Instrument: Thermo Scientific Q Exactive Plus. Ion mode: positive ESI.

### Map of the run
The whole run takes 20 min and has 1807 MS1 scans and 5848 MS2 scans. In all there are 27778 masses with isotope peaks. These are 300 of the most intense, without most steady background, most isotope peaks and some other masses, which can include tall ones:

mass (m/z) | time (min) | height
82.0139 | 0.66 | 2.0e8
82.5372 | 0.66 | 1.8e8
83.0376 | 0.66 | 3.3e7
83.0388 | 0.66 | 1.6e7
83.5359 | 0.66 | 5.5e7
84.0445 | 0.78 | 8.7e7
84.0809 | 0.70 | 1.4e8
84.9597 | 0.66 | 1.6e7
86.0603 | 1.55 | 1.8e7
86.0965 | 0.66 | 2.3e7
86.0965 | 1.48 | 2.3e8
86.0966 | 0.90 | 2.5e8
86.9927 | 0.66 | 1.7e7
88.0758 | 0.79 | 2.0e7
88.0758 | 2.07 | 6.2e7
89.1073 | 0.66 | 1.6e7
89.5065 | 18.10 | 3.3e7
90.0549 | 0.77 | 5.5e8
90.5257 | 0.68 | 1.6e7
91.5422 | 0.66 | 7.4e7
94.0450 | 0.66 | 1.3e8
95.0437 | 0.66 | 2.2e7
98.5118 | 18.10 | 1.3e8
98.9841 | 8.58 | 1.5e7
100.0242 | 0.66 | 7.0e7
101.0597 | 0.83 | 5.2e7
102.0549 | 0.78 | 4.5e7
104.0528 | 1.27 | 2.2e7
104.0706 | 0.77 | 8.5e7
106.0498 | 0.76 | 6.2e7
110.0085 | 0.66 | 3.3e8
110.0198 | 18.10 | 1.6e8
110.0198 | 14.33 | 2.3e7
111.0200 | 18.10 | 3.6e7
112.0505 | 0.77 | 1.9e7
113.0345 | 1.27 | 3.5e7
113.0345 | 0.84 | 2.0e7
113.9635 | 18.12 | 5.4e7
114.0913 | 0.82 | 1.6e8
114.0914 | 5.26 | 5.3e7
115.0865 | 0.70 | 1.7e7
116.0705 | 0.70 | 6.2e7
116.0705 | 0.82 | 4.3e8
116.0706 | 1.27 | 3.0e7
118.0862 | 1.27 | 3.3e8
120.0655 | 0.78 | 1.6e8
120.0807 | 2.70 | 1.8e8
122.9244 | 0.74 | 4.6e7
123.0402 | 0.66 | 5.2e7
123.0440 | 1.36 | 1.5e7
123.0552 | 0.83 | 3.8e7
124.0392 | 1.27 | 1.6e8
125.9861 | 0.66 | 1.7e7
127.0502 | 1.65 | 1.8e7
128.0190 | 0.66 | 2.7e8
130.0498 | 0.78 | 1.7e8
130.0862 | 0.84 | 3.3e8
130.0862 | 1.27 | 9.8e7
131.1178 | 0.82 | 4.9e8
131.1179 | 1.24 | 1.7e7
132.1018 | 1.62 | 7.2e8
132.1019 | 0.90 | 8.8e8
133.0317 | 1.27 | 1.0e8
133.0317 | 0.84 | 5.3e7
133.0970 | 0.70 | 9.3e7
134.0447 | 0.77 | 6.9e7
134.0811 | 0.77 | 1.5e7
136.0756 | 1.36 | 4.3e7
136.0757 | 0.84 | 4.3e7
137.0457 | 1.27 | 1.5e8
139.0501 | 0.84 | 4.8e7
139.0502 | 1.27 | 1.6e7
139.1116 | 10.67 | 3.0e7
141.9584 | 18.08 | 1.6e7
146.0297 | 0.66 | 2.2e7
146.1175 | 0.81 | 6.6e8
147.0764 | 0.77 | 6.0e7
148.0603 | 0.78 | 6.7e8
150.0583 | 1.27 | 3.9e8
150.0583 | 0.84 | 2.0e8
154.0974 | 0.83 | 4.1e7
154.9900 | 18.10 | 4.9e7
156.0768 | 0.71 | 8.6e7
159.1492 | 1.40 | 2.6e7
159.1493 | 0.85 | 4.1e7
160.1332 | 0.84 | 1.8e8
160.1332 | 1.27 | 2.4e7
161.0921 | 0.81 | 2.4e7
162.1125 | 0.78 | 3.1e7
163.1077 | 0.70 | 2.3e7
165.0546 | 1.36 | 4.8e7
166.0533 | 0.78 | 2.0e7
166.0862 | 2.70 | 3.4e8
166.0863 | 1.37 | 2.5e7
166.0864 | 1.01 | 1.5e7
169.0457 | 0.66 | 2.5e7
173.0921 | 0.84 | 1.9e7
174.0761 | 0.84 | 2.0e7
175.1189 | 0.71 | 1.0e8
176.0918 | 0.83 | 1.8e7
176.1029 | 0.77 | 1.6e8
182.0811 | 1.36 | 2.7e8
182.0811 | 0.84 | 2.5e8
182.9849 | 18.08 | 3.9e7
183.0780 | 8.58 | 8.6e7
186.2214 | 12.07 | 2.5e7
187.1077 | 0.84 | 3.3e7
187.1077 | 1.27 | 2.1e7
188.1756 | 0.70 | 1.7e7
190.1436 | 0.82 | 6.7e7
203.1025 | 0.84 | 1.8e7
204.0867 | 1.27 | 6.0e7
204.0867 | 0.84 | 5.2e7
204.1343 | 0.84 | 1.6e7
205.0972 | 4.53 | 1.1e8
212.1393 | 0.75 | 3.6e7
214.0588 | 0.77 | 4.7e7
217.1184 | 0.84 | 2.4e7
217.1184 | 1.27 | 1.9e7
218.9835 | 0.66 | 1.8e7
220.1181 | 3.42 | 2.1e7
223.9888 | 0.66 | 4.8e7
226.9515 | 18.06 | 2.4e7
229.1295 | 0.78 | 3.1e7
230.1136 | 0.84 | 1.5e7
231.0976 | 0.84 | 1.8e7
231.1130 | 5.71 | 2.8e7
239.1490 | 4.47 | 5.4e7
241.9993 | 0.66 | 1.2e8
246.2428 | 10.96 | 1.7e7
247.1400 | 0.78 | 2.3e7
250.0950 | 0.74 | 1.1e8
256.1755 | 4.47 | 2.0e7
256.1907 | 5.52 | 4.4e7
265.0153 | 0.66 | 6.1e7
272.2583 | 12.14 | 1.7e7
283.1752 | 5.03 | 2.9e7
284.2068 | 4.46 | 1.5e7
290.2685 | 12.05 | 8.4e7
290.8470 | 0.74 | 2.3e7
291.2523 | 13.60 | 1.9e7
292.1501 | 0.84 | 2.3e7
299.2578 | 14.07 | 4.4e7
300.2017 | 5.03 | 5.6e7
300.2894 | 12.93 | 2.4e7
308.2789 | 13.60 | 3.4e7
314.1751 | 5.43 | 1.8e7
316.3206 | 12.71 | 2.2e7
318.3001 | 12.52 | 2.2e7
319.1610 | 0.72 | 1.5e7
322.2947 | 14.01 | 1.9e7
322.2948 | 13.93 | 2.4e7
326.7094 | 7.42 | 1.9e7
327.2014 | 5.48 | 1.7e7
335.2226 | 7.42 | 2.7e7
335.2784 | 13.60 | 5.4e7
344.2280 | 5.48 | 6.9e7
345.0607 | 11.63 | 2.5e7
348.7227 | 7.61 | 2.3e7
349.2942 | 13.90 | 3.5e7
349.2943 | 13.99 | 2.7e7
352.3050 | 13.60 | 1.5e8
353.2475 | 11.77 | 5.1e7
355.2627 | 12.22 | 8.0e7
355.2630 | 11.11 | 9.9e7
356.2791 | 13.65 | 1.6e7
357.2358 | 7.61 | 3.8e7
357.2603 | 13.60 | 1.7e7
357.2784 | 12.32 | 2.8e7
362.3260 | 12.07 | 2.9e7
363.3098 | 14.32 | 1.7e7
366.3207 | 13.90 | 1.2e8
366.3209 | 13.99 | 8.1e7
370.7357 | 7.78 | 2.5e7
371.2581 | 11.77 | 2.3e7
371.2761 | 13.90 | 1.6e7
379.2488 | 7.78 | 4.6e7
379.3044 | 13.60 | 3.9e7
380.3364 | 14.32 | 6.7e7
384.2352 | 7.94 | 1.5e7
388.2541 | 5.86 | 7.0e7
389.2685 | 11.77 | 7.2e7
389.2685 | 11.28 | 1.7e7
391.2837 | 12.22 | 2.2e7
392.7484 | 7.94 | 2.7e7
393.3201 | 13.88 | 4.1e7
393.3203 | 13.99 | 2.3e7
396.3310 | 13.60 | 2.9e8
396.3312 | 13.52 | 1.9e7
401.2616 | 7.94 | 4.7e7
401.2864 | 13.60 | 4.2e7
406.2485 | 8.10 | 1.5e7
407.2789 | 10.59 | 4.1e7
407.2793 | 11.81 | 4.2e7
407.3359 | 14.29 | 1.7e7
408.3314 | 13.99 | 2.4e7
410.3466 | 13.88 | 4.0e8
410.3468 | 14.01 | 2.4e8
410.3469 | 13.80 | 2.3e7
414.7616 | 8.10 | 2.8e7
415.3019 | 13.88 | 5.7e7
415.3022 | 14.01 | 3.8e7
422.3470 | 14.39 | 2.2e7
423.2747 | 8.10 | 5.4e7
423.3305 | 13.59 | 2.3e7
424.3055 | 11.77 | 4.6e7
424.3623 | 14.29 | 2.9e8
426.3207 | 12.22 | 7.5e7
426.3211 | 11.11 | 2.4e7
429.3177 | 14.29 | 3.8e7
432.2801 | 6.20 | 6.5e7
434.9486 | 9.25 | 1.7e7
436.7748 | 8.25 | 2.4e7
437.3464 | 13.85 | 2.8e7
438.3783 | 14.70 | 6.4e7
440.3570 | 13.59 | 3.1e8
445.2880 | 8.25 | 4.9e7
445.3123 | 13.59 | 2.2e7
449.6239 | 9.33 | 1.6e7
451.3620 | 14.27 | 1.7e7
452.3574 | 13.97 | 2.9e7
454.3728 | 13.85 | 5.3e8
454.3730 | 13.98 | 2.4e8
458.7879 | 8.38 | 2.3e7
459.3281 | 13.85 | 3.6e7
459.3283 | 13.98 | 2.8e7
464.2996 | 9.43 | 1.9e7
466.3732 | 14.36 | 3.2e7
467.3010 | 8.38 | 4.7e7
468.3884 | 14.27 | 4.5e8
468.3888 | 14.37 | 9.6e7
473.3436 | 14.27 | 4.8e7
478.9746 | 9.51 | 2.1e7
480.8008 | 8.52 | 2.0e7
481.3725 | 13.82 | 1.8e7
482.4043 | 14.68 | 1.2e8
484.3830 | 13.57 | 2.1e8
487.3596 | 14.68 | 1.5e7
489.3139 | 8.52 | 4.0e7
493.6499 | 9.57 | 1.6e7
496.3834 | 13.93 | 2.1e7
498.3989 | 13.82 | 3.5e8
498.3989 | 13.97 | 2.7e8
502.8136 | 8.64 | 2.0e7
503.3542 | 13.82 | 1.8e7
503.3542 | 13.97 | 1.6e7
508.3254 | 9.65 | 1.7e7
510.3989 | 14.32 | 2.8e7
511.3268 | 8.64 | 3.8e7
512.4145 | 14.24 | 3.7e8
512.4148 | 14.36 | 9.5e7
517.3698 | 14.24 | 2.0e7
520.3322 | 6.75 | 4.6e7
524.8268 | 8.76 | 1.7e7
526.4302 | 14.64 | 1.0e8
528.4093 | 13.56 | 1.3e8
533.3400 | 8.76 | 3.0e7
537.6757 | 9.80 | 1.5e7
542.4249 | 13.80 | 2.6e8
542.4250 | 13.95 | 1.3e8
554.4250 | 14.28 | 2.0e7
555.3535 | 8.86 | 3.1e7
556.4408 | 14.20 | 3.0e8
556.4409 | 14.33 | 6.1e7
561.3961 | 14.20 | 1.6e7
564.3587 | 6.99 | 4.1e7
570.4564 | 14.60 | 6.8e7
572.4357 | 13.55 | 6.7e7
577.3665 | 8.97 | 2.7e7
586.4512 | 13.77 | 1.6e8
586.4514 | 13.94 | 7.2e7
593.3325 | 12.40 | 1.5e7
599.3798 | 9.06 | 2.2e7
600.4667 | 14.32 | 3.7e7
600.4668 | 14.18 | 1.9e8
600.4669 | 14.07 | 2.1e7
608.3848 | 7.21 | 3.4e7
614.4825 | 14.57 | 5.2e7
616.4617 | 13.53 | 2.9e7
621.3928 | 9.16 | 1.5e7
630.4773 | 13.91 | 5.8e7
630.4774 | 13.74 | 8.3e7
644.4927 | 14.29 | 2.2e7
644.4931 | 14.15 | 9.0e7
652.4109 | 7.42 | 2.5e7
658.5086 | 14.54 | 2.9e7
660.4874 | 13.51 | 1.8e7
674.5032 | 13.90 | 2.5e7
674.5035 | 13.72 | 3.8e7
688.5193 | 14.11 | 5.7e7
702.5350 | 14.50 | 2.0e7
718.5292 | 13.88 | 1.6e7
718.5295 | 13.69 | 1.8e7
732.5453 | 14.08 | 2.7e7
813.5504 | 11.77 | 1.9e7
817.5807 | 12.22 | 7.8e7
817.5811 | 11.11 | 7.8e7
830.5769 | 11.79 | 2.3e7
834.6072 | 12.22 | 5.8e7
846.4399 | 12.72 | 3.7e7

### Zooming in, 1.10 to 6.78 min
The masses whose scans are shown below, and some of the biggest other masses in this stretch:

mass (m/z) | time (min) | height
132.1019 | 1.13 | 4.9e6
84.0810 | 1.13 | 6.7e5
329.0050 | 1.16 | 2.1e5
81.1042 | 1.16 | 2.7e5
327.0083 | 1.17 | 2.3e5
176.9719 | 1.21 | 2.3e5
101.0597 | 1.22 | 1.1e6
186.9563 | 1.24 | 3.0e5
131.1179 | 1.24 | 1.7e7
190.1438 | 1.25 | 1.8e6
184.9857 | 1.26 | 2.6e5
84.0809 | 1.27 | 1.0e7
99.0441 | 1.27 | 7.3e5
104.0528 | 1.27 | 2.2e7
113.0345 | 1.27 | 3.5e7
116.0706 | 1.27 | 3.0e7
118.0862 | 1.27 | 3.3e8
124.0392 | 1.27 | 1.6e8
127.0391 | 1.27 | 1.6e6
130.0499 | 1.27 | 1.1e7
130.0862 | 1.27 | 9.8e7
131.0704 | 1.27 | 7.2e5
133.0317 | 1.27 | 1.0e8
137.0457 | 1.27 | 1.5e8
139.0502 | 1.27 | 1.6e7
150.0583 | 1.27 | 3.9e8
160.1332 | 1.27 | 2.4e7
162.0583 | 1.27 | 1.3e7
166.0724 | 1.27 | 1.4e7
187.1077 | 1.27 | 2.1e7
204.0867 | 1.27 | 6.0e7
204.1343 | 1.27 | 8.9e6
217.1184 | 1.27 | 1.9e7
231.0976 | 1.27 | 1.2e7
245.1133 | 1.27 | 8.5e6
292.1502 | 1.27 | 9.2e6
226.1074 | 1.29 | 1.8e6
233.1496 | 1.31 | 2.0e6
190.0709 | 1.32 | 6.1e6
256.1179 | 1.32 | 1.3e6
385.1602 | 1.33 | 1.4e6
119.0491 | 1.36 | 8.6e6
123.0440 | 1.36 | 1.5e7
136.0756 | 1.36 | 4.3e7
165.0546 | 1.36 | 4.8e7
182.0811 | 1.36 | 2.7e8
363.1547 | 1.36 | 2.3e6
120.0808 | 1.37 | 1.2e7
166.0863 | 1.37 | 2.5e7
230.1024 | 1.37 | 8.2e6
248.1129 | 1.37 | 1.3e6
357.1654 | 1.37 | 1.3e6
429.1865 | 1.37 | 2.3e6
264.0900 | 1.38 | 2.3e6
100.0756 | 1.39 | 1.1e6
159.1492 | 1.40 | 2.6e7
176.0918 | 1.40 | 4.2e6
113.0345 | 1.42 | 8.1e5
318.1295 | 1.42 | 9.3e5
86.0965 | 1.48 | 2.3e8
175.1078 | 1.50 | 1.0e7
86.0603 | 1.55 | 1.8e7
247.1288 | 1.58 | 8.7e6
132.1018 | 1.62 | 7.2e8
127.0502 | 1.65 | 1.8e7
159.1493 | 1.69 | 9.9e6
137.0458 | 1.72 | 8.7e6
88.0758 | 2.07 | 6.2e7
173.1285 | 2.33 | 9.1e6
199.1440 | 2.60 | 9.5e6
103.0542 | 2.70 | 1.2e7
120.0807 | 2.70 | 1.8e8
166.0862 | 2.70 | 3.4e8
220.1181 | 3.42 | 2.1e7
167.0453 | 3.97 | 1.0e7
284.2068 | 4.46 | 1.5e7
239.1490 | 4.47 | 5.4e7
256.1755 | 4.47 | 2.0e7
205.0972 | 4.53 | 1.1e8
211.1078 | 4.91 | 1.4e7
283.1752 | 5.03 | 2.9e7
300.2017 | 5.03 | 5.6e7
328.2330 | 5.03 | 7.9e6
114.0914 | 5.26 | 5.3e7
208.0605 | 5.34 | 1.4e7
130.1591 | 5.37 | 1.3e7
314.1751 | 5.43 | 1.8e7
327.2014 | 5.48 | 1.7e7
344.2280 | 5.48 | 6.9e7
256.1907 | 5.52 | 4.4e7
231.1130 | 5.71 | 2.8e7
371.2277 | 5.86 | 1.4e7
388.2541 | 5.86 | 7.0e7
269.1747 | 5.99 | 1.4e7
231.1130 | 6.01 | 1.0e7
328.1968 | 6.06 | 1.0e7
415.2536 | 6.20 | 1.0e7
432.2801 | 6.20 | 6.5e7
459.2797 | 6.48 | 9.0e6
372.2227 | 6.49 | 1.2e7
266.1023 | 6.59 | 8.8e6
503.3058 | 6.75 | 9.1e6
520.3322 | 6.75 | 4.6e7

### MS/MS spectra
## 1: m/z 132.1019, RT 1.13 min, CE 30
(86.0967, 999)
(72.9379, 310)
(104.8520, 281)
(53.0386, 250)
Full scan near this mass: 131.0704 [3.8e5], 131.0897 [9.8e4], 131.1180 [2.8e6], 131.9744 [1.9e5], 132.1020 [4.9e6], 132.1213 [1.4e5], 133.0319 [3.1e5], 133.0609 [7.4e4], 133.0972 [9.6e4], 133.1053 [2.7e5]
The ion is C6H14NO2+. Class: Carboxylic acids and derivatives.
Chance of each structure for C6H13NO2 [M+H]+:
  N-Methylvaline, CNC(C(=O)O)C(C)C: 38%
  Isoleucine, CCC(C)C(N)C(=O)O: 5%
  Leucine, CC(C)CC(N)C(=O)O: 4%
  something else: 53%
Peak assignments:
  86.0967: C5H12N+ loss of CH2O2
  53.0386: C4H5+

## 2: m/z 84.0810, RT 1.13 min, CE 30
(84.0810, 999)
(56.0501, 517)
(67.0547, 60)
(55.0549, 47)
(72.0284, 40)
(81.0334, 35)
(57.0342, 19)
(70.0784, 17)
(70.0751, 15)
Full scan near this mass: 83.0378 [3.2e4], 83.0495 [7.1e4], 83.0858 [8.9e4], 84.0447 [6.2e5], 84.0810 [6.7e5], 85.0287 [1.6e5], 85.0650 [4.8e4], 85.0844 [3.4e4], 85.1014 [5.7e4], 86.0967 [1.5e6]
The ion is C5H10N+. Possibly formed in the source.
Peak assignments:
  84.0810: C5H10N+ (precursor)
  67.0547: C5H7+ loss of NH3
  56.0501: C3H6N+ loss of C2H4
  55.0549: C4H7+ loss of CH3N

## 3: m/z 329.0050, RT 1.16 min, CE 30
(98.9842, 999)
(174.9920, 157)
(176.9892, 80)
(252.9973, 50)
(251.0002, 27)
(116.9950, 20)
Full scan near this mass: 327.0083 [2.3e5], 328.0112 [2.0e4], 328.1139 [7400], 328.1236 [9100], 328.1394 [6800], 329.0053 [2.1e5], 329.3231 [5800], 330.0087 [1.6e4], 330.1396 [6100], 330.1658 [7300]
Best ion formula, uncertain: C9H19Cl3O4P+. What was isolated is the M+2 isotope of that ion.

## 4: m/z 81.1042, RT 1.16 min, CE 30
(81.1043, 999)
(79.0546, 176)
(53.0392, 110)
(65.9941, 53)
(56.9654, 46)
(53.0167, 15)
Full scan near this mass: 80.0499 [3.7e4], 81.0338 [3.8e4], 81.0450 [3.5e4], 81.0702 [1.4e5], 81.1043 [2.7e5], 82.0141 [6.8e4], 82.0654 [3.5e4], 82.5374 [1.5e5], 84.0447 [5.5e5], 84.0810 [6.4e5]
Unassigned.

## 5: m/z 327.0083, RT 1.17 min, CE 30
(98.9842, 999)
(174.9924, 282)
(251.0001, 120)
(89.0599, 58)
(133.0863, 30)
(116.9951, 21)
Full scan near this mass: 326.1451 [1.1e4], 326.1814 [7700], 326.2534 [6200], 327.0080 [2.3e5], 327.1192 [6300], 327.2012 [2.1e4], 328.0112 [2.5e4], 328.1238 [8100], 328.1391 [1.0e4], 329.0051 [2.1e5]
Best ion formula, uncertain: C9H19Cl3O4P+.
Chance of each structure for C9H18Cl3O4P [M+H]+:
  Tris(2-chloropropyl) phosphate, CC(Cl)COP(=O)(OCC(C)Cl)OCC(C)Cl: 19%
  Tris(1-chloro-2-propyl)phosphate, CC(CCl)OP(=O)(OC(C)CCl)OC(C)CCl: 17%
  bis(1-chloropropan-2-yl) 2-chloropropyl phosphate, CC(Cl)COP(=O)(OC(C)CCl)OC(C)CCl: 6%
  1-chloropropan-2-yl bis(2-chloropropyl) phosphate, CC(Cl)COP(=O)(OCC(C)Cl)OC(C)CCl: 4%
  Tris(3-chloropropyl) phosphate, O=P(OCCCCl)(OCCCCl)OCCCCl: 4%
  something else: 50%

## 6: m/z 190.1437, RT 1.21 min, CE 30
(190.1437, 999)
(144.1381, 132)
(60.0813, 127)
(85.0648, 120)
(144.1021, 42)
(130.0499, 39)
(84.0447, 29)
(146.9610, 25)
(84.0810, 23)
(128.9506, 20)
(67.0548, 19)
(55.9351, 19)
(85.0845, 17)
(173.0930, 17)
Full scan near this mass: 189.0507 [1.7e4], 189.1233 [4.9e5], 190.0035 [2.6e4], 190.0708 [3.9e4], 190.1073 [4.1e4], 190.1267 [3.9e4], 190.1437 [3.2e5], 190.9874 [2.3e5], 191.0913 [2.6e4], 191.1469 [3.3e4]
The ion is C9H20NO3+.
Chance of each structure for C9H19NO3 [M+H]+:
  C[N+](C)(C)C(CCCCO)C(=O)[O-] (in silico): 12%
  something else: 88%
Peak assignments:
  190.1437: C9H20NO3+ (precursor)
  144.1381: C8H18NO+ loss of CH2O2
  144.1021: C7H14NO2+ loss of C2H6O
  85.0648: C5H9O+ loss of C4H11NO2
  84.0810: C5H10N+ loss of C4H10O3
  84.0447: C4H6NO+
  67.0548: C5H7+
  60.0813: C3H10N+ loss of C6H10O3

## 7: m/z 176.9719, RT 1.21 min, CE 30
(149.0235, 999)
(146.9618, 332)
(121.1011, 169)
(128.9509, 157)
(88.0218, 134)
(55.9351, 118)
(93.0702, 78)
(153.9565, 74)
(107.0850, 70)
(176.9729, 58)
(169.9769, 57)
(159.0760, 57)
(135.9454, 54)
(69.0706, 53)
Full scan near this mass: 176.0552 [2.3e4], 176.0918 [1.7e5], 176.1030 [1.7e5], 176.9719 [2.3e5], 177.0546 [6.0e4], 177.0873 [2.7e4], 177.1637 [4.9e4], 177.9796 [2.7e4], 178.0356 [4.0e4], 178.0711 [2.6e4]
Reads as inorganic or metal-containing ion. The spectrum may be mixed.

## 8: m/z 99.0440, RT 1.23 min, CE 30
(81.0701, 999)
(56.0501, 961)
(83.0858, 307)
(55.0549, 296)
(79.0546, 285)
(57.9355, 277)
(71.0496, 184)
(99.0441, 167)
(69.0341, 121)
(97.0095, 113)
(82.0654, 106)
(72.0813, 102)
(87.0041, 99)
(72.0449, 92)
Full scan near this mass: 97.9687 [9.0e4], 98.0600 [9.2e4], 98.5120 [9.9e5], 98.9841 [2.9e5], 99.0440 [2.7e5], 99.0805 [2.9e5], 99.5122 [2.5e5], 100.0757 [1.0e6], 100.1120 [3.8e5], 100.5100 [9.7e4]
Best ion formula, uncertain: C5H7O2+. Possibly formed in the source. Much of the strong signal is not assigned to this ion. The spectrum may be mixed.

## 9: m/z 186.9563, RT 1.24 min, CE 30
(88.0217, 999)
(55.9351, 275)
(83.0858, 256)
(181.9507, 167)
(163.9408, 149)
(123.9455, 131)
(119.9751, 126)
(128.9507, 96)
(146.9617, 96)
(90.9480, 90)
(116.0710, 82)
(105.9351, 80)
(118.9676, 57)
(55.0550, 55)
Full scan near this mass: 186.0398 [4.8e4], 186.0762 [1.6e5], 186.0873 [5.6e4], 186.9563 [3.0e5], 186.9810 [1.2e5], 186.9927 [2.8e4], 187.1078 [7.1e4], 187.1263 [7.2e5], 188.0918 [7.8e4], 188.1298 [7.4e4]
Reads as inorganic or metal-containing ion. The spectrum may be mixed.

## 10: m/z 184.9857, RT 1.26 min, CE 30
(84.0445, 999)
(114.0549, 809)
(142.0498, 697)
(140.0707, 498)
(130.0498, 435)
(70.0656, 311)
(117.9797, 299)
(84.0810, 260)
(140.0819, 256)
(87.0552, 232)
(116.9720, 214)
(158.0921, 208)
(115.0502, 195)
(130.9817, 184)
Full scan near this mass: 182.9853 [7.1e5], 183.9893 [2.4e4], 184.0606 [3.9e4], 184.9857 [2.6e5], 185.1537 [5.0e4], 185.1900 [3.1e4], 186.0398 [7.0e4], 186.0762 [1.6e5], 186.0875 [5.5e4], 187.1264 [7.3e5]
Reads as inorganic or metal-containing ion. This scan alone may not settle the call.

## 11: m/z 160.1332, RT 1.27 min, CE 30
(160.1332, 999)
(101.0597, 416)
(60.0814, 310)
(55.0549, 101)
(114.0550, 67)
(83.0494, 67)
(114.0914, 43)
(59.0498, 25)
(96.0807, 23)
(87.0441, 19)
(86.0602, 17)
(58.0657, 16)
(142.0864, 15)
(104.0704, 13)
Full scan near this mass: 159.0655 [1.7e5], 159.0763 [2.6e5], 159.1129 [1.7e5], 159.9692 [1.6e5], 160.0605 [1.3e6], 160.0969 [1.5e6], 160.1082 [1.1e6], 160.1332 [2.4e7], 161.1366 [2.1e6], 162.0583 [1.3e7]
The ion is C8H18NO2+.
Peak assignments:
  160.1332: C8H18NO2+ (precursor)
  114.0914: C6H12NO+ loss of C2H6O
  101.0597: C5H9O2+ loss of C3H9N
  96.0807: C6H10N+
  87.0441: C4H7O2+ loss of C4H11N
  86.0602: C4H8NO+ loss of C4H10O
  83.0494: C5H7O+
  60.0814: C3H10N+ loss of C5H8O2
  59.0498: C3H7O+ loss of C5H11NO
  55.0549: C4H7+ loss of C4H11NO2

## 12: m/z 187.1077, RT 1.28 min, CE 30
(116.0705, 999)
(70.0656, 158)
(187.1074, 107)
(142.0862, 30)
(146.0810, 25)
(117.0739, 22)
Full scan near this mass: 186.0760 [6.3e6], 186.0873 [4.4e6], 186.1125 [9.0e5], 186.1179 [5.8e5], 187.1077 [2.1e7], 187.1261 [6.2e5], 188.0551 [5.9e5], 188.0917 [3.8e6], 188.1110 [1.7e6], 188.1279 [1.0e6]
Likely Alanyl-proline, CC(N)C(=O)N1CCCC1C(=O)O or a close isomer (C8H14N2O3, [M+H]+). Class: Carboxylic acids and derivatives.
Peak assignments:
  187.1074: C8H15N2O3+ (precursor)
  116.0705: C5H10NO2+ loss of C3H5NO
  70.0656: C4H8N+ loss of C4H7NO3

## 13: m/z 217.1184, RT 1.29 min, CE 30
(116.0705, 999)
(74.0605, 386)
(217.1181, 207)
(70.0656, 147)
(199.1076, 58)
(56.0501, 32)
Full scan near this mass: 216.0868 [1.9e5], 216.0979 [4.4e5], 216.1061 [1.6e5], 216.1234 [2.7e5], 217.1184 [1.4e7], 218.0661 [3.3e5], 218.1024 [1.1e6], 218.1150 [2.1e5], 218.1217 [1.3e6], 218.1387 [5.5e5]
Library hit: H-thr-pro-oh; C9H16N2O4; [M+H]+; CC(O)C(N)C(=O)N1CCCC1C(=O)O. Belongs to Organic acids and derivatives / Carboxylic acids and derivatives.
Peak assignments:
  217.1181: C9H17N2O4+ (precursor)
  199.1076: C9H15N2O3+ loss of H2O
  116.0705: C5H10NO2+ loss of C4H7NO2
  74.0605: C3H8NO+ loss of C6H9NO3
  70.0656: C4H8N+ pyrrolinium (proline/pyrrolidine immonium)
  56.0501: C3H6N+ loss of C6H11NO4

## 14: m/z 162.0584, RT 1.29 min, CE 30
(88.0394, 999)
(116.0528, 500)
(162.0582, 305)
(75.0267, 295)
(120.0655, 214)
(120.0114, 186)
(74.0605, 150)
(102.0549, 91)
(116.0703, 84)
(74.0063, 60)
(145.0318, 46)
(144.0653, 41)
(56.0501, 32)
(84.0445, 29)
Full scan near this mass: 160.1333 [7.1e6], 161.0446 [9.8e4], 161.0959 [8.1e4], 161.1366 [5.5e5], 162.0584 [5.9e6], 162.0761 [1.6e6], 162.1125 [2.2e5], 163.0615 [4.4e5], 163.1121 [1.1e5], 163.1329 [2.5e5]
C6H12NO2S+; most likely C6H11NO2S as [M+H]+. No structure assigned. Class: Carboxylic acids and derivatives.
Peak assignments:
  162.0582: C6H12NO2S+ (precursor)
  145.0318: C6H9O2S+ loss of NH3
  120.0114: C3H6NO2S+ loss of C3H6
  116.0703: C5H10NO2+ loss of CH2S
  116.0528: C5H10NS+ loss of CH2O2
  102.0549: C4H8NO2+ loss of C2H4S
  88.0394: C3H6NO2+ loss of C3H6S
  75.0267: C3H7S+ loss of C3H5NO2
  74.0605: C3H8NO+ loss of C3H4OS
  74.0063: C2H4NS+ loss of C4H8O2

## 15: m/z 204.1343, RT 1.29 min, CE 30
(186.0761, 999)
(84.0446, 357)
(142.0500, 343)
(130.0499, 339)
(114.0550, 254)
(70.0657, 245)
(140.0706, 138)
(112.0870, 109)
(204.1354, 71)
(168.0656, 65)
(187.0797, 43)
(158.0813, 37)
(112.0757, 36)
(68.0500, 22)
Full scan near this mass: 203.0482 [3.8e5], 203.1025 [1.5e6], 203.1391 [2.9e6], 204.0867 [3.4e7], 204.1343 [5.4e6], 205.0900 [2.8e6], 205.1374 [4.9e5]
Appears at about the same time as scan 12, and the two masses fit one molecule, C8H14N2O3, as [M+H]+ there and [M+NH4]+ here. So this ion is probably C8H18N3O3+.
Peak assignments:
  204.1354: C8H18N3O3+ (precursor)
  140.0706: C7H10NO2+
  130.0499: C5H8NO3+ loss of C3H10N2
  114.0550: C5H8NO2+ loss of C3H10N2O
  112.0870: C5H10N3+ loss of C3H8O3
  84.0446: C4H6NO+ loss of C4H12N2O2
  70.0657: C4H8N+ loss of C4H10N2O3

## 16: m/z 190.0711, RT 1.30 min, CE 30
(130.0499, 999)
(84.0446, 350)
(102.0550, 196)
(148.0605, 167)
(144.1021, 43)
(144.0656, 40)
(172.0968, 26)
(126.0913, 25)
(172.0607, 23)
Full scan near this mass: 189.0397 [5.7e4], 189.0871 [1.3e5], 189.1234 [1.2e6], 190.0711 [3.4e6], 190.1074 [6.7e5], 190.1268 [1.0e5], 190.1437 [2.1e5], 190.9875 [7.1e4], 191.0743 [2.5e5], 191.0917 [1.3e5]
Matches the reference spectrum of N-acetyl-dl-glutamic acid. Formula C7H11NO5, ion [M+H]+, structure O=C(C)NC(CCC(=O)O)C(=O)O. Isomers are not excluded. Class: Organic acids and derivatives / Carboxylic acids and derivatives.
Peak assignments:
  172.0607: C7H10NO4+ loss of H2O
  148.0605: C5H10NO4+ loss of C2H2O
  144.0656: C6H10NO3+ loss of CH2O2
  130.0499: C5H8NO3+ loss of C2H4O2
  102.0550: C4H8NO2+ loss of C3H4O3
  84.0446: C4H6NO+ loss of C3H6O4

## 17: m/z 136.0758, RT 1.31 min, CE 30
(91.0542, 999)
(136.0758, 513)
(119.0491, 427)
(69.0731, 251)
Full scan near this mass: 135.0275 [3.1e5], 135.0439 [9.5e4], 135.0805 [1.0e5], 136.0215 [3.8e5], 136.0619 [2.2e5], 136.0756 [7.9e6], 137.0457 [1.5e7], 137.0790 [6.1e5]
The ion is C8H10NO+. Possibly formed in the source.
Peak assignments:
  136.0758: C8H10NO+ (precursor)
  119.0491: C8H7O+ loss of NH3
  91.0542: C7H7+ loss of CH3NO

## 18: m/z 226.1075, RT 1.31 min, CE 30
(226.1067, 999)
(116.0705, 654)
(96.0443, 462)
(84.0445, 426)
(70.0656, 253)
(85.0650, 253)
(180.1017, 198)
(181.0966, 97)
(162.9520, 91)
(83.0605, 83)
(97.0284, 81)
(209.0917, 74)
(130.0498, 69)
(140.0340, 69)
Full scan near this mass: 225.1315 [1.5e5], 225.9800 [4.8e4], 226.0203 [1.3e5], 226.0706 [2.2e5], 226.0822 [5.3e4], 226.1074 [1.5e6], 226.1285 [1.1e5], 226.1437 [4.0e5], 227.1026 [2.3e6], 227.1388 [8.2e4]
C11H16NO4+; most likely C11H15NO4 as [M+H]+. No structure assigned.
Peak assignments:
  226.1067: C11H16NO4+ (precursor)
  180.1017: C10H14NO2+ loss of CH2O2
  140.0340: C6H6NO3+ loss of C5H10O
  130.0498: C5H8NO3+ loss of C6H8O
  116.0705: C5H10NO2+ loss of C6H6O2
  97.0284: C5H5O2+ loss of C6H11NO2
  96.0443: C5H6NO+ loss of C6H10O3
  85.0650: C5H9O+ loss of C6H7NO3
  84.0445: C4H6NO+ loss of C7H10O3
  70.0656: C4H8N+ loss of C7H8O4

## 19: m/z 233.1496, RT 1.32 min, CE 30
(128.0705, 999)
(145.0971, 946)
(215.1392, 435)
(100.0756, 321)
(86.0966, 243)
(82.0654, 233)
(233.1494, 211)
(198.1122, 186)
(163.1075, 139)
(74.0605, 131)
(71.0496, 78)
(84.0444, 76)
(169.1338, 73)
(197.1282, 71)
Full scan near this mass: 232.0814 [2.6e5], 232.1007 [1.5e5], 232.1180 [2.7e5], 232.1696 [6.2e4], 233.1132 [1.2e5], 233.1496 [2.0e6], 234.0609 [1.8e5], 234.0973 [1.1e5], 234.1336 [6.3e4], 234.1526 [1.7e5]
The ion is C10H21N2O4+. Class: Carboxylic acids and derivatives.
Peak assignments:
  233.1494: C10H21N2O4+ (precursor)
  215.1392: C10H19N2O3+ loss of H2O
  198.1122: C10H16NO3+ loss of H2O + NH3
  197.1282: C10H17N2O2+ loss of 2 H2O
  169.1338: C9H17N2O+ loss of CH2O2 + H2O
  163.1075: C6H15N2O3+ loss of C4H6O
  145.0971: C6H13N2O2+ loss of C4H8O2
  128.0705: C6H10NO2+ loss of C4H11NO2
  100.0756: C5H10NO+ loss of C5H11NO3
  86.0966: C5H12N+ loss of C5H9NO4
  84.0444: C4H6NO+ loss of C6H15NO3
  82.0654: C5H8N+ loss of C5H13NO4
  74.0605: C3H8NO+ loss of C7H13NO3
  71.0496: C4H7O+ loss of C6H14N2O3

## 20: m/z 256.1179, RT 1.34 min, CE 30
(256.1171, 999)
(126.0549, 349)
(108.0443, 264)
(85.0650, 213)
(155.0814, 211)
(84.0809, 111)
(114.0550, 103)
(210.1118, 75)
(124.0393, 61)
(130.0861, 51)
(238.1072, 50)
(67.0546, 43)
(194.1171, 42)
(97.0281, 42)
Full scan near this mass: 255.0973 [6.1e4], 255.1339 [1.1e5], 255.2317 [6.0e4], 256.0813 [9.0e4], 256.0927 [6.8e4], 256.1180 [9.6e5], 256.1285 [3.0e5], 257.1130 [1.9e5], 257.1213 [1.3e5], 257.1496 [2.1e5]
The ion is C12H18NO5+.
Peak assignments:
  256.1171: C12H18NO5+ (precursor)
  238.1072: C12H16NO4+ loss of H2O
  210.1118: C11H16NO3+ loss of CH2O2
  194.1171: C11H16NO2+ loss of CH2O3
  130.0861: C6H12NO2+ loss of C6H6O3
  126.0549: C6H8NO2+ loss of C6H10O3
  124.0393: C6H6NO2+ loss of C6H12O3
  114.0550: C5H8NO2+ loss of C7H10O3
  108.0443: C6H6NO+ loss of C6H12O4
  97.0281: C5H5O2+ loss of C7H13NO3
  85.0650: C5H9O+ loss of C7H9NO4
  84.0809: C5H10N+ loss of C7H8O5
  67.0546: C5H7+ loss of C7H11NO5

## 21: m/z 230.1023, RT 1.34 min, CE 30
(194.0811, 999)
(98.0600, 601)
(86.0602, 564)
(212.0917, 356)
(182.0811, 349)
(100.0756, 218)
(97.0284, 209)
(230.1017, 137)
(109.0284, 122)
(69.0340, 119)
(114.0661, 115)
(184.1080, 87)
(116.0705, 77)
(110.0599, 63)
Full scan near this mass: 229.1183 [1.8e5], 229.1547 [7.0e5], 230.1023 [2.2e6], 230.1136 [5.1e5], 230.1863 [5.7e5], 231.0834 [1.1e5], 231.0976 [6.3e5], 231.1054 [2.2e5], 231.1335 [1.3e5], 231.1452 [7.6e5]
The ion is C10H16NO5+.
Peak assignments:
  230.1017: C10H16NO5+ (precursor)
  212.0917: C10H14NO4+ loss of H2O
  194.0811: C10H12NO3+ loss of 2 H2O
  182.0811: C9H12NO3+ loss of CH4O2
  116.0705: C5H10NO2+ loss of C5H6O3
  110.0599: C6H8NO+ loss of C4H8O4
  109.0284: C6H5O2+ loss of C4H11NO3
  100.0756: C5H10NO+ loss of C5H6O4
  98.0600: C5H8NO+ loss of C5H8O4
  97.0284: C5H5O2+ loss of C5H11NO3
  86.0602: C4H8NO+ loss of C6H8O4
  69.0340: C4H5O+ loss of C6H11NO4

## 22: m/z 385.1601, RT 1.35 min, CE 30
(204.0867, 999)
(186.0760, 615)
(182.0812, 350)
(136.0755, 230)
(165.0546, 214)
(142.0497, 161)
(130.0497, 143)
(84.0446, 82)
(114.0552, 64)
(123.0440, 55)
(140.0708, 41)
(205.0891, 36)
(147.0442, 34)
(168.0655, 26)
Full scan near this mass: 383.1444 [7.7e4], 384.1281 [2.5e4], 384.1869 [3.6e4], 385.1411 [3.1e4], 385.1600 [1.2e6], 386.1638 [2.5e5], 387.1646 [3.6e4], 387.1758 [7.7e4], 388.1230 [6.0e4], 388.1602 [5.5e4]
C17H25N2O8+; most likely C17H24N2O8 as [M+H]+. No structure assigned. Class: Carboxylic acids and derivatives.
Chance of each structure for C17H24N2O8 [M+H]+:
  O=C(CCC(NCC(O)CO)C(=O)O)NC(Cc1ccc(O)cc1)C(=O)O (in silico): 22%
  something else: 78%
Peak assignments:
  204.0867: C8H14NO5+ loss of C9H11NO3
  186.0760: C8H12NO4+ loss of C9H13NO4
  182.0812: C9H12NO3+
  165.0546: C9H9O3+
  142.0497: C6H8NO3+
  140.0708: C7H10NO2+
  136.0755: C8H10NO+
  130.0497: C5H8NO3+
  123.0440: C7H7O2+
  114.0552: C5H8NO2+
  84.0446: C4H6NO+

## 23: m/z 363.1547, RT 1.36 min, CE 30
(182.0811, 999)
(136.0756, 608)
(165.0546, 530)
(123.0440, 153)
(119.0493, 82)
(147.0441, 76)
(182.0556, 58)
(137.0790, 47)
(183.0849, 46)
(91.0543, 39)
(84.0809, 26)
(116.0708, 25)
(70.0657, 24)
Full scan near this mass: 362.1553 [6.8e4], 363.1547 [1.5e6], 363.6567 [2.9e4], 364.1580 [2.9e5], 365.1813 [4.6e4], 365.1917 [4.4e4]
The ion is C18H23N2O6+. Class: Carboxylic acids and derivatives.
Peak assignments:
  182.0811: C9H12NO3+ loss of C9H11NO3
  165.0546: C9H9O3+ loss of C9H14N2O3
  147.0441: C9H7O2+
  136.0756: C8H10NO+
  123.0440: C7H7O2+
  119.0493: C8H7O+

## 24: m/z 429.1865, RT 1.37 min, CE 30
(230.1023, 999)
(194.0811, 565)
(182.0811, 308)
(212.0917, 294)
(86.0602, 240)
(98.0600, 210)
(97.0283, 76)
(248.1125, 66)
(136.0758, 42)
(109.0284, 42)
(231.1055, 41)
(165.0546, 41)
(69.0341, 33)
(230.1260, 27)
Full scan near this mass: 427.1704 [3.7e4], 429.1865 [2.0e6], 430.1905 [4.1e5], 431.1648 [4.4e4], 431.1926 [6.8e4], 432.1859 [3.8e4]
Tentative formulas, best first: C19H29N2O9+, score 0.59. If C19H29N2O9+: assigned ions: 248.1125 C10H18NO6+, 230.1023 C10H16NO5+, 212.0917 C10H14NO4+, 194.0811 C10H12NO3+, 182.0811 C9H12NO3+, 165.0546 C9H9O3+, 136.0758 C8H10NO+, 109.0284 C6H5O2+, 98.0600 C5H8NO+, 97.0283 C5H5O2+, 86.0602 C4H8NO+.

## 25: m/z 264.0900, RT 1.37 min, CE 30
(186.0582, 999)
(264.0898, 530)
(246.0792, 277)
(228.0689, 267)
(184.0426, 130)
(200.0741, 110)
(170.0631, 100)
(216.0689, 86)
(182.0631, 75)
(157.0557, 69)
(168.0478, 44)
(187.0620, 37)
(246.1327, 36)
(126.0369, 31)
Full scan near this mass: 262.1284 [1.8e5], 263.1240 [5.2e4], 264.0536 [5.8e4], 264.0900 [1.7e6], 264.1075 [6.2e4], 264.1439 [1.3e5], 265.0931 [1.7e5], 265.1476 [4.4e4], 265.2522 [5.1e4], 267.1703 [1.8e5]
C10H18NO5S+; most likely C10H17NO5S as [M+H]+. No structure assigned. Class: Azoles.
Peak assignments:
  264.0898: C10H18NO5S+ (precursor)
  246.0792: C10H16NO4S+ loss of H2O
  228.0689: C10H14NO3S+ loss of 2 H2O
  216.0689: C9H14NO3S+ loss of CH4O2
  200.0741: C9H14NO2S+ loss of CH2O2 + H2O
  186.0582: C8H12NO2S+ loss of C2H6O3
  184.0426: C8H10NO2S+
  182.0631: C9H12NOS+
  170.0631: C8H12NOS+ loss of C2H6O4
  168.0478: C8H10NOS+

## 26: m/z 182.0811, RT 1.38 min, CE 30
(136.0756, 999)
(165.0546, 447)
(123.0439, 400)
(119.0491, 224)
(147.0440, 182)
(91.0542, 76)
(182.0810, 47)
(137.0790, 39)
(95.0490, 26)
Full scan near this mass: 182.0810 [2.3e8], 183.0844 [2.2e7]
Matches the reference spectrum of Tyrosine. Formula C9H11NO3, ion [M+H]+, structure NC(Cc1ccc(O)cc1)C(=O)O. Compound class: Organic acids and derivatives / Carboxylic acids and derivatives.
Peak assignments:
  182.0810: C9H12NO3+ (precursor)
  165.0546: C9H9O3+ loss of NH3
  147.0440: C9H7O2+ loss of H2O + NH3
  136.0756: C8H10NO+ loss of CH2O2
  123.0439: C7H7O2+ loss of C2H5NO
  119.0491: C8H7O+ loss of CH5NO2
  95.0490: C6H7O+ loss of C3H5NO2
  91.0542: C7H7+ loss of C2H5NO3

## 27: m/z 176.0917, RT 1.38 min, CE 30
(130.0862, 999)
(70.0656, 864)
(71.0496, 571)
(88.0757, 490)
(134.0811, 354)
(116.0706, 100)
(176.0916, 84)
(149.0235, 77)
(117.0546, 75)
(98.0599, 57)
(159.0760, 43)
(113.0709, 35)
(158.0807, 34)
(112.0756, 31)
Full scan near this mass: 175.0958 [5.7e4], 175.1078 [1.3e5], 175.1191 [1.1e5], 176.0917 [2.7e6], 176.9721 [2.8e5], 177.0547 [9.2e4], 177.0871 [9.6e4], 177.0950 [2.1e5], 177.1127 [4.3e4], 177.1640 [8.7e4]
The ion is C7H14NO4+.
Peak assignments:
  176.0916: C7H14NO4+ (precursor)
  134.0811: C5H12NO3+ loss of C2H2O
  130.0862: C6H12NO2+ loss of CH2O2
  117.0546: C5H9O3+ loss of C2H5NO
  116.0706: C5H10NO2+ loss of C2H4O2
  98.0599: C5H8NO+ loss of C2H6O3
  88.0757: C4H10NO+ loss of C3H4O3
  71.0496: C4H7O+ loss of C3H7NO3
  70.0656: C4H8N+ loss of C3H6O4

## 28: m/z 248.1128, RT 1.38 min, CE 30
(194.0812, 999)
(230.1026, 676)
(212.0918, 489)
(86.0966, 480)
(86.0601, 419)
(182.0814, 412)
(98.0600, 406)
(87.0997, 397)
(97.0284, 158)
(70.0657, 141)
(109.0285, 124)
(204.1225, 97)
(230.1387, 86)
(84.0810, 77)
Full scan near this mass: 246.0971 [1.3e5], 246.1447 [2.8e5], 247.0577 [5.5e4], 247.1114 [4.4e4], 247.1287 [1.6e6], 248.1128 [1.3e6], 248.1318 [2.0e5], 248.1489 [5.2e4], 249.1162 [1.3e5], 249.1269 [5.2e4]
C10H18NO6+; most likely C10H17NO6 as [M+H]+. No structure assigned.
Chance of each structure for C10H17NO6 [M+H]+:
  1-[(2,3,4,5-tetrahydroxyoxan-2-yl)methyl]pyrrolidin-2-one, O=C1CCCN1CC1(O)OCC(O)C(O)C1O: 24%
  O=C1CCCN1CC1(O)OC(CO)C(O)C1O (in silico): 9%
  something else: 67%
Peak assignments:
  230.1026: C10H16NO5+ loss of H2O
  212.0918: C10H14NO4+ loss of 2 H2O
  204.1225: C9H18NO4+ loss of CO2
  194.0812: C10H12NO3+ loss of 3 H2O
  182.0814: C9H12NO3+
  109.0285: C6H5O2+
  98.0600: C5H8NO+ loss of C5H10O5
  97.0284: C5H5O2+ loss of C5H13NO4
  86.0966: C5H12N+ loss of C5H6O6
  86.0601: C4H8NO+ loss of C6H10O5
  84.0810: C5H10N+ loss of C5H8O6
  70.0657: C4H8N+ loss of C6H10O6

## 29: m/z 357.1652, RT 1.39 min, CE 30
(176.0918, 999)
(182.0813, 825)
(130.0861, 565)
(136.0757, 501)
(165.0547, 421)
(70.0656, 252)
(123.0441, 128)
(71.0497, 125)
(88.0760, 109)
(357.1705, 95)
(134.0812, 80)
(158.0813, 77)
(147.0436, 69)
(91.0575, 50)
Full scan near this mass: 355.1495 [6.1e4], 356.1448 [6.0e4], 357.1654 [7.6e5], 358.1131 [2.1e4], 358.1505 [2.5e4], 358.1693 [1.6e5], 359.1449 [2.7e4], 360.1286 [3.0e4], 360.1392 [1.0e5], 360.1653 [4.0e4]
Best ion formula, uncertain: C16H25N2O7+. This ion alone may not settle the call.
Peak assignments:
  182.0813: C9H12NO3+ loss of C7H13NO4
  176.0918: C7H14NO4+ loss of C9H11NO3
  165.0547: C9H9O3+ loss of C7H16N2O4
  158.0813: C7H12NO3+ loss of C9H13NO4
  147.0436: C9H7O2+
  136.0757: C8H10NO+
  134.0812: C5H12NO3+
  130.0861: C6H12NO2+
  123.0441: C7H7O2+
  88.0760: C4H10NO+
  71.0497: C4H7O+
  70.0656: C4H8N+

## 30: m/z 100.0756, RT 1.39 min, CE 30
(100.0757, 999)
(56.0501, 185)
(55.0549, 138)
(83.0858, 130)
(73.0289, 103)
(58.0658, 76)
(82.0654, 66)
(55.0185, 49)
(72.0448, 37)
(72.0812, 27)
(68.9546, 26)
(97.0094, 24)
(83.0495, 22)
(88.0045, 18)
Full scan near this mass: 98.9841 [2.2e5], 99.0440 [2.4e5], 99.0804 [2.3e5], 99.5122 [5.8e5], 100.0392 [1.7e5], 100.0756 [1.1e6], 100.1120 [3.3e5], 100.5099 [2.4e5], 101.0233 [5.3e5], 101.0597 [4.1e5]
The ion is C5H10NO+.
Chance of each structure for C5H11NO2 [M+H-H2O]+:
  5-aminopentanoate, NCCCCC(=O)O: 12%
  something else: 88%
Peak assignments:
  100.0757: C5H10NO+ (precursor)
  83.0495: C5H7O+ loss of NH3
  82.0654: C5H8N+ loss of H2O
  72.0812: C4H10N+ loss of CO
  72.0448: C3H6NO+ loss of C2H4
  58.0658: C3H8N+ loss of C2H2O
  56.0501: C3H6N+ loss of C2H4O
  55.0549: C4H7+ loss of CH3NO
  55.0185: C3H3O+ loss of C2H7N

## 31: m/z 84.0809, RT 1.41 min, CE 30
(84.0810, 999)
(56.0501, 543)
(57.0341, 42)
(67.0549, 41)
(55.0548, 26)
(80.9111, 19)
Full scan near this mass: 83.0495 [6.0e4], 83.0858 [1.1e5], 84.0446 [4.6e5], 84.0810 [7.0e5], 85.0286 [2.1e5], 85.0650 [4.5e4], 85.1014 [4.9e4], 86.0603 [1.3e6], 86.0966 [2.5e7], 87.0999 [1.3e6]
The ion is C5H10N+. Possibly formed in the source.
Peak assignments:
  84.0810: C5H10N+ (precursor)
  67.0549: C5H7+ loss of NH3
  56.0501: C3H6N+ loss of C2H4
  55.0548: C4H7+ loss of CH3N

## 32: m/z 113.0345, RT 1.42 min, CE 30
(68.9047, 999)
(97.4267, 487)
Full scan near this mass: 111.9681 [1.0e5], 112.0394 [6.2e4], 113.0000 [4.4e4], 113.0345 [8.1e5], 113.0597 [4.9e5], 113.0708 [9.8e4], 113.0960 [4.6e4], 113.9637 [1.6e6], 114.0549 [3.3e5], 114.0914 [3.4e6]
The ion is C4H5N2O2+. This scan alone may not settle the call. Much of the strong signal is not assigned to this ion. The spectrum may be mixed.

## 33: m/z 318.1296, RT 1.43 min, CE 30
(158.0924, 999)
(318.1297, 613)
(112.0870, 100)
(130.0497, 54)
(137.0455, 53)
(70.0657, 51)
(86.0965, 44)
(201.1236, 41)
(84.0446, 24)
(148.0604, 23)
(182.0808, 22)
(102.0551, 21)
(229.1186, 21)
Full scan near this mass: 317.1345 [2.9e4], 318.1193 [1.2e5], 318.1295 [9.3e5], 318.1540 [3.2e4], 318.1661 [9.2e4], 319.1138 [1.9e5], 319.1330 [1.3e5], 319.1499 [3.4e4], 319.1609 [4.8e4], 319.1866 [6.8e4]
Best ion formula, uncertain: C12H20N3O7+. This spectrum alone may not be enough to confirm it.
Chance of each structure for C12H19N3O7 [M+H]+:
  O=C(O)CCC(NC(=O)CNC(=O)C1CC(O)CN1)C(=O)O (in silico): 10%
  NCC(=O)N1CC(O)CC1C(=O)NC(CCC(=O)O)C(=O)O: 3%
  something else: 87%
Peak assignments:
  318.1297: C12H20N3O7+ (precursor)
  201.1236: C9H17N2O3+ loss of C3H3NO4
  158.0924: C6H12N3O2+ loss of C6H8O5
  130.0497: C5H8NO3+ loss of C7H12N2O4
  112.0870: C5H10N3+
  86.0965: C5H12N+
  70.0657: C4H8N+

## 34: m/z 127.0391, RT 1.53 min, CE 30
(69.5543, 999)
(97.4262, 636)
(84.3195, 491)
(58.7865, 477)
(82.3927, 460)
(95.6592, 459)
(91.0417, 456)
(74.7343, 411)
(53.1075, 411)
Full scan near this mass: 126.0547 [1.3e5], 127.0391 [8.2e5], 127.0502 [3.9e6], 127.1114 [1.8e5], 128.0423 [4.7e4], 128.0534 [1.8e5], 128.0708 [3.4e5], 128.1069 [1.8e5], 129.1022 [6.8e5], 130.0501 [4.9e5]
The ion is C6H7O3+. Possibly formed in the source. Much of the strong signal is not assigned to this ion. The spectrum may be mixed.

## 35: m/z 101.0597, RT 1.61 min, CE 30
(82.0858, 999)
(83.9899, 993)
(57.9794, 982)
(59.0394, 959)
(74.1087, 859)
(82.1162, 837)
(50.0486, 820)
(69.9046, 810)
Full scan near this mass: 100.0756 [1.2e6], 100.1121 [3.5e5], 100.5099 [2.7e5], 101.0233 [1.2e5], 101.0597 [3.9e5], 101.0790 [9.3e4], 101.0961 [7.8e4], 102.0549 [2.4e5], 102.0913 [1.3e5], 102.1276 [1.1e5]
C5H9O2+; most likely C5H8O2 as [M+H]+. No structure assigned. Much of the strong signal is not assigned to this ion. The spectrum may be mixed.

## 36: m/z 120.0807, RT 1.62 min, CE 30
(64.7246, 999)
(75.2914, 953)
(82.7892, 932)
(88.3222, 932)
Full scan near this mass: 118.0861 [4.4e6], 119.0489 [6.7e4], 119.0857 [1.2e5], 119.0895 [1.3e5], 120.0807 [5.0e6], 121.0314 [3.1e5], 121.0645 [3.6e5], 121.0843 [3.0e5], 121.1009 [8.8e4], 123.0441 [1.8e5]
The ion is C8H10N+. Possibly formed in the source. Much of the strong signal is not assigned to this ion.

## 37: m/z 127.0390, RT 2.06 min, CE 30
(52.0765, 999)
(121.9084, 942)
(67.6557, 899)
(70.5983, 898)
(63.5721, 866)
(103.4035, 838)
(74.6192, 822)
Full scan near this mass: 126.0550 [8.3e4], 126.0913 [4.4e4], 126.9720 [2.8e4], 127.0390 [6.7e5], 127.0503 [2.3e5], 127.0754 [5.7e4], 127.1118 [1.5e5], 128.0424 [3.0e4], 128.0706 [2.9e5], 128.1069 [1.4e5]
Best ion formula, uncertain: C6H7O3+. This scan alone may not settle the call. Much of the strong signal is not assigned to this ion.

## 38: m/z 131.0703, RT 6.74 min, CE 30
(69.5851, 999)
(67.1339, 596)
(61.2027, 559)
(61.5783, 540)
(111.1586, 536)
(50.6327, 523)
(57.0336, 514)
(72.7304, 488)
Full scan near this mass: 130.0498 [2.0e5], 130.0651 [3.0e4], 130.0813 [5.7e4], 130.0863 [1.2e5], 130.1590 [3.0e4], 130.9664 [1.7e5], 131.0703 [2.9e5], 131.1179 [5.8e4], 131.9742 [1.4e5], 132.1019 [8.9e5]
Best ion formula, uncertain: C6H11O3+. This scan alone may not settle the call. Much of the strong signal is not assigned to this ion. The spectrum may be mixed.

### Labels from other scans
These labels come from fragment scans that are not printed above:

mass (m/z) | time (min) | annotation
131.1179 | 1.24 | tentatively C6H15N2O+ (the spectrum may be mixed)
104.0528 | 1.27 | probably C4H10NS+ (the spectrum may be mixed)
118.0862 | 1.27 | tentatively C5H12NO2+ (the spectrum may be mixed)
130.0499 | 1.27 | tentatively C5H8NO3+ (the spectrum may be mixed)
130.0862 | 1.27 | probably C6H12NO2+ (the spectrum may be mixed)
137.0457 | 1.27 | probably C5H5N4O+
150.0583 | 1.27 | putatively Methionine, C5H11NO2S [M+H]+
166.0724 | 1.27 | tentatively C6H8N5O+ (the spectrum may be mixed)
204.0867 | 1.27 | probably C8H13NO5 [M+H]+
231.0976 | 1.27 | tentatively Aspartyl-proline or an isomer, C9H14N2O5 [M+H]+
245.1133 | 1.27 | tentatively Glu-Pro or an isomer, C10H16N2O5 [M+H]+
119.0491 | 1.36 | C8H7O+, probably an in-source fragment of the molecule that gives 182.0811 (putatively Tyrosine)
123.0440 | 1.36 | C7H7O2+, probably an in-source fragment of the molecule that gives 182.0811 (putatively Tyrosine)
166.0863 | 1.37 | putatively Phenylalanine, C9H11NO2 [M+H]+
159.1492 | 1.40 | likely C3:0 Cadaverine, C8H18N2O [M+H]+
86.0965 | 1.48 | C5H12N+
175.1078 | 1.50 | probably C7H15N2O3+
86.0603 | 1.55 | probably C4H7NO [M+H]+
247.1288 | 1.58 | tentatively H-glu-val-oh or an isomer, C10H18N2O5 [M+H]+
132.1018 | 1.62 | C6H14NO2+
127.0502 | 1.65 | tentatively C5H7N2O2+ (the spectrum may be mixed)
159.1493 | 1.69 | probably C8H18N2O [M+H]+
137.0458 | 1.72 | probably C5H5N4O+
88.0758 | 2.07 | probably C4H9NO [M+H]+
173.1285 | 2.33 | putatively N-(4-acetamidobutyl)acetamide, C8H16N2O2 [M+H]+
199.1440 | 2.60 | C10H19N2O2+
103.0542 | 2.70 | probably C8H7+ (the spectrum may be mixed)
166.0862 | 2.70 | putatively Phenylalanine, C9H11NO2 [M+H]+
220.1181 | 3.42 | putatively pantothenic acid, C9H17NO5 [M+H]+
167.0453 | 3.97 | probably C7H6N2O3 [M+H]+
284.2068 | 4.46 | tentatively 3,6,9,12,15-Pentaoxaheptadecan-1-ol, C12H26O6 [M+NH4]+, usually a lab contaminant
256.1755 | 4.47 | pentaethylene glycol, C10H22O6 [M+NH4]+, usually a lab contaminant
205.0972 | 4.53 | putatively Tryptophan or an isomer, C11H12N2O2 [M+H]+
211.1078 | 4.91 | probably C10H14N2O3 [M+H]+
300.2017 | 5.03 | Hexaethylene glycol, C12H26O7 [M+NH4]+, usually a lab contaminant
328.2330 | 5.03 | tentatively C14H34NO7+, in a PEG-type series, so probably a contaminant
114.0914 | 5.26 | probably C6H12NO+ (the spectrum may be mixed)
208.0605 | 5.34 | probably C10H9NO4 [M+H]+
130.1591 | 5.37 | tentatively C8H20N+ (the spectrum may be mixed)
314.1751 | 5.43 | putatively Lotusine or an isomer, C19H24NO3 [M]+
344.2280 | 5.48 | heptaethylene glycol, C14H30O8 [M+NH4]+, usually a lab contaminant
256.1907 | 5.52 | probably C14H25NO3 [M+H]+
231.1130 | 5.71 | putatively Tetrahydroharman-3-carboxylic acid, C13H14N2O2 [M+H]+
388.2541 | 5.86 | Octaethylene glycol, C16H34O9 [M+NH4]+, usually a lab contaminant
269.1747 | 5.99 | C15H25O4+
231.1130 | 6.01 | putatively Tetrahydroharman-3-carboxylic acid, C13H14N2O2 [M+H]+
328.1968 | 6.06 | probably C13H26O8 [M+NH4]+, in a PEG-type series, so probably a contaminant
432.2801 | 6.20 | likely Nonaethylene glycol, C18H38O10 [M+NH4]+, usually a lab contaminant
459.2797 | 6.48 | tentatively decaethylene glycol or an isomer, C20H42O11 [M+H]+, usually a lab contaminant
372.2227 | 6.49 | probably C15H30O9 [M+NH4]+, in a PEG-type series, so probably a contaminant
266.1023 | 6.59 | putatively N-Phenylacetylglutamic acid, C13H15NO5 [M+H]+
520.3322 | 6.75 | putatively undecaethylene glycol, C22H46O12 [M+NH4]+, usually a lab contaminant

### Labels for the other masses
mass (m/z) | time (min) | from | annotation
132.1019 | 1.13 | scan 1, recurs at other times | C6H14NO2+ (perhaps background, or a peak's tail)
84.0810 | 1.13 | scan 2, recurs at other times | C5H10N+ (perhaps background, or a peak's tail)
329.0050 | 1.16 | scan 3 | perhaps an isotope peak of C9H19Cl3O4P+
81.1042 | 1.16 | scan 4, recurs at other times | unknown (perhaps background, or a peak's tail)
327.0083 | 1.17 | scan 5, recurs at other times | tentatively C9H19Cl3O4P+ (perhaps background, or a peak's tail)
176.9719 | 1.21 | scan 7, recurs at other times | probably an inorganic or metal-containing ion (perhaps background, or a peak's tail)
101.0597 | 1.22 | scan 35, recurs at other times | probably C5H8O2 [M+H]+ (the spectrum may be mixed) (perhaps background, or a peak's tail)
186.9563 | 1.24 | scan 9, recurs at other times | probably an inorganic or metal-containing ion (perhaps background, or a peak's tail)
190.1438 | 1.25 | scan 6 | C9H20NO3+
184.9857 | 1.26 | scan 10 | probably an inorganic or metal-containing ion
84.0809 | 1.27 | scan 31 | C5H10N+
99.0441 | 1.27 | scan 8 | tentatively C5H7O2+ (the spectrum may be mixed)
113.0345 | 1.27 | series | likely a PEG-type polymer or detergent, one of a series with steps of C2H4O
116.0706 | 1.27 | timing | probably an in-source fragment of the molecule that gives 187.1077 (likely Alanyl-proline or an isomer)
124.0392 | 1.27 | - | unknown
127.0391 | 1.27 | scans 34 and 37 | probably C6H7O3+ (the spectrum may be mixed)
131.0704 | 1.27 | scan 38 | tentatively C6H11O3+ (the spectrum may be mixed)
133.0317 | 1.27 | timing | probably [M+H-NH3]+ of the molecule that gives 150.0583 (putatively Methionine)
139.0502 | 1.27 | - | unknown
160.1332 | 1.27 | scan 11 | C8H18NO2+
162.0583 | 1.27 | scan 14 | probably C6H11NO2S [M+H]+
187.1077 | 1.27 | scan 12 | likely Alanyl-proline or an isomer, C8H14N2O3 [M+H]+
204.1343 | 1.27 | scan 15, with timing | probably [M+NH4]+ of the molecule that gives 187.1077 (likely Alanyl-proline or an isomer)
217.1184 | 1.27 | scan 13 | putatively H-thr-pro-oh, C9H16N2O4 [M+H]+
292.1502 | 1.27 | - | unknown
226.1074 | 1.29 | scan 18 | probably C11H15NO4 [M+H]+
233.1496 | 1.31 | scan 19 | C10H21N2O4+
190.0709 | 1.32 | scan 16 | putatively N-acetyl-dl-glutamic acid, C7H11NO5 [M+H]+
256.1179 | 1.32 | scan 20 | C12H18NO5+
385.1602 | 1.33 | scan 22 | probably C17H24N2O8 [M+H]+
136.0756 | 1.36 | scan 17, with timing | C8H10NO+, probably an in-source fragment of the molecule that gives 182.0811 (putatively Tyrosine)
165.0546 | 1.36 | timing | probably [M+H-NH3]+ of the molecule that gives 182.0811 (putatively Tyrosine)
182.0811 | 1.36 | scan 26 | putatively Tyrosine, C9H11NO3 [M+H]+
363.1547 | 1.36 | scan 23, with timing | probably [2M+H]+ of the molecule that gives 182.0811 (putatively Tyrosine)
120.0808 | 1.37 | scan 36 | probably C8H10N+ (the spectrum may be mixed)
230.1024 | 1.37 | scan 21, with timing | probably [M+H-H2O]+ of the molecule that gives 248.1129 (C10H17NO6)
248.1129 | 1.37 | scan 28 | probably C10H17NO6 [M+H]+
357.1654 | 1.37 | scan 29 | tentatively C16H25N2O7+
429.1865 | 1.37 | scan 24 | unknown
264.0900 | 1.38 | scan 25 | probably C10H17NO5S [M+H]+
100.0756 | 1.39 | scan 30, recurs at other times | C5H10NO+ (perhaps background, or a peak's tail)
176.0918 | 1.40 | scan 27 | C7H14NO4+
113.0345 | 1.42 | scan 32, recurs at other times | probably C4H5N2O2+ (the spectrum may be mixed) (perhaps background, or a peak's tail)
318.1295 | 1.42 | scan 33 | tentatively C12H20N3O7+
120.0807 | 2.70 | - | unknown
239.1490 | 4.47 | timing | probably [M+H]+ of the molecule that gives 256.1755 (pentaethylene glycol), usually a lab contaminant
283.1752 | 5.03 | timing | probably [M+H]+ of the molecule that gives 300.2017 (Hexaethylene glycol), usually a lab contaminant
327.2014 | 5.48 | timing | probably [M+H]+ of the molecule that gives 344.2280 (heptaethylene glycol), usually a lab contaminant
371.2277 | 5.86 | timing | probably [M+H]+ of the molecule that gives 388.2541 (Octaethylene glycol), usually a lab contaminant
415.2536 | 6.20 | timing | probably [M+H]+ of the molecule that gives 432.2801 (likely Nonaethylene glycol), usually a lab contaminant
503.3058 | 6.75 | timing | probably [M+H]+ of the molecule that gives 520.3322 (putatively undecaethylene glycol), usually a lab contaminant

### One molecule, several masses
- At 1.27 min, 3 masses probably come from one molecule, likely Alanyl-proline or an isomer (C8H14N2O3): 187.1077 [M+H]+, 204.1343 [M+NH4]+ and 116.0706 fragment.
- At 1.27 min, 2 masses probably come from one molecule, putatively Methionine (C5H11NO2S): 150.0583 [M+H]+ and 133.0317 [M+H-NH3]+.
- At 1.36 min, 6 masses probably come from one molecule, putatively Tyrosine (C9H11NO3): 182.0811 [M+H]+, 363.1547 [2M+H]+, 165.0546 [M+H-NH3]+, 119.0491 fragment, 123.0440 fragment and 136.0756 fragment.
- At 1.37 min, 2 masses probably come from one molecule, C10H17NO6: 248.1129 [M+H]+ and 230.1024 [M+H-H2O]+.
- At 4.47 min, 2 masses probably come from one molecule, pentaethylene glycol (C10H22O6), usually a lab contaminant: 256.1755 [M+NH4]+ and 239.1490 [M+H]+.
- At 5.03 min, 2 masses probably come from one molecule, Hexaethylene glycol (C12H26O7), usually a lab contaminant: 300.2017 [M+NH4]+ and 283.1752 [M+H]+.
- At 5.48 min, 2 masses probably come from one molecule, heptaethylene glycol (C14H30O8), usually a lab contaminant: 344.2280 [M+NH4]+ and 327.2014 [M+H]+.
- At 5.86 min, 2 masses probably come from one molecule, Octaethylene glycol (C16H34O9), usually a lab contaminant: 388.2541 [M+NH4]+ and 371.2277 [M+H]+.
- At 6.20 min, 2 masses probably come from one molecule, likely Nonaethylene glycol (C18H38O10), usually a lab contaminant: 432.2801 [M+NH4]+ and 415.2536 [M+H]+.
- At 6.75 min, 2 masses probably come from one molecule, putatively undecaethylene glycol (C22H46O12), usually a lab contaminant: 520.3322 [M+NH4]+ and 503.3058 [M+H]+.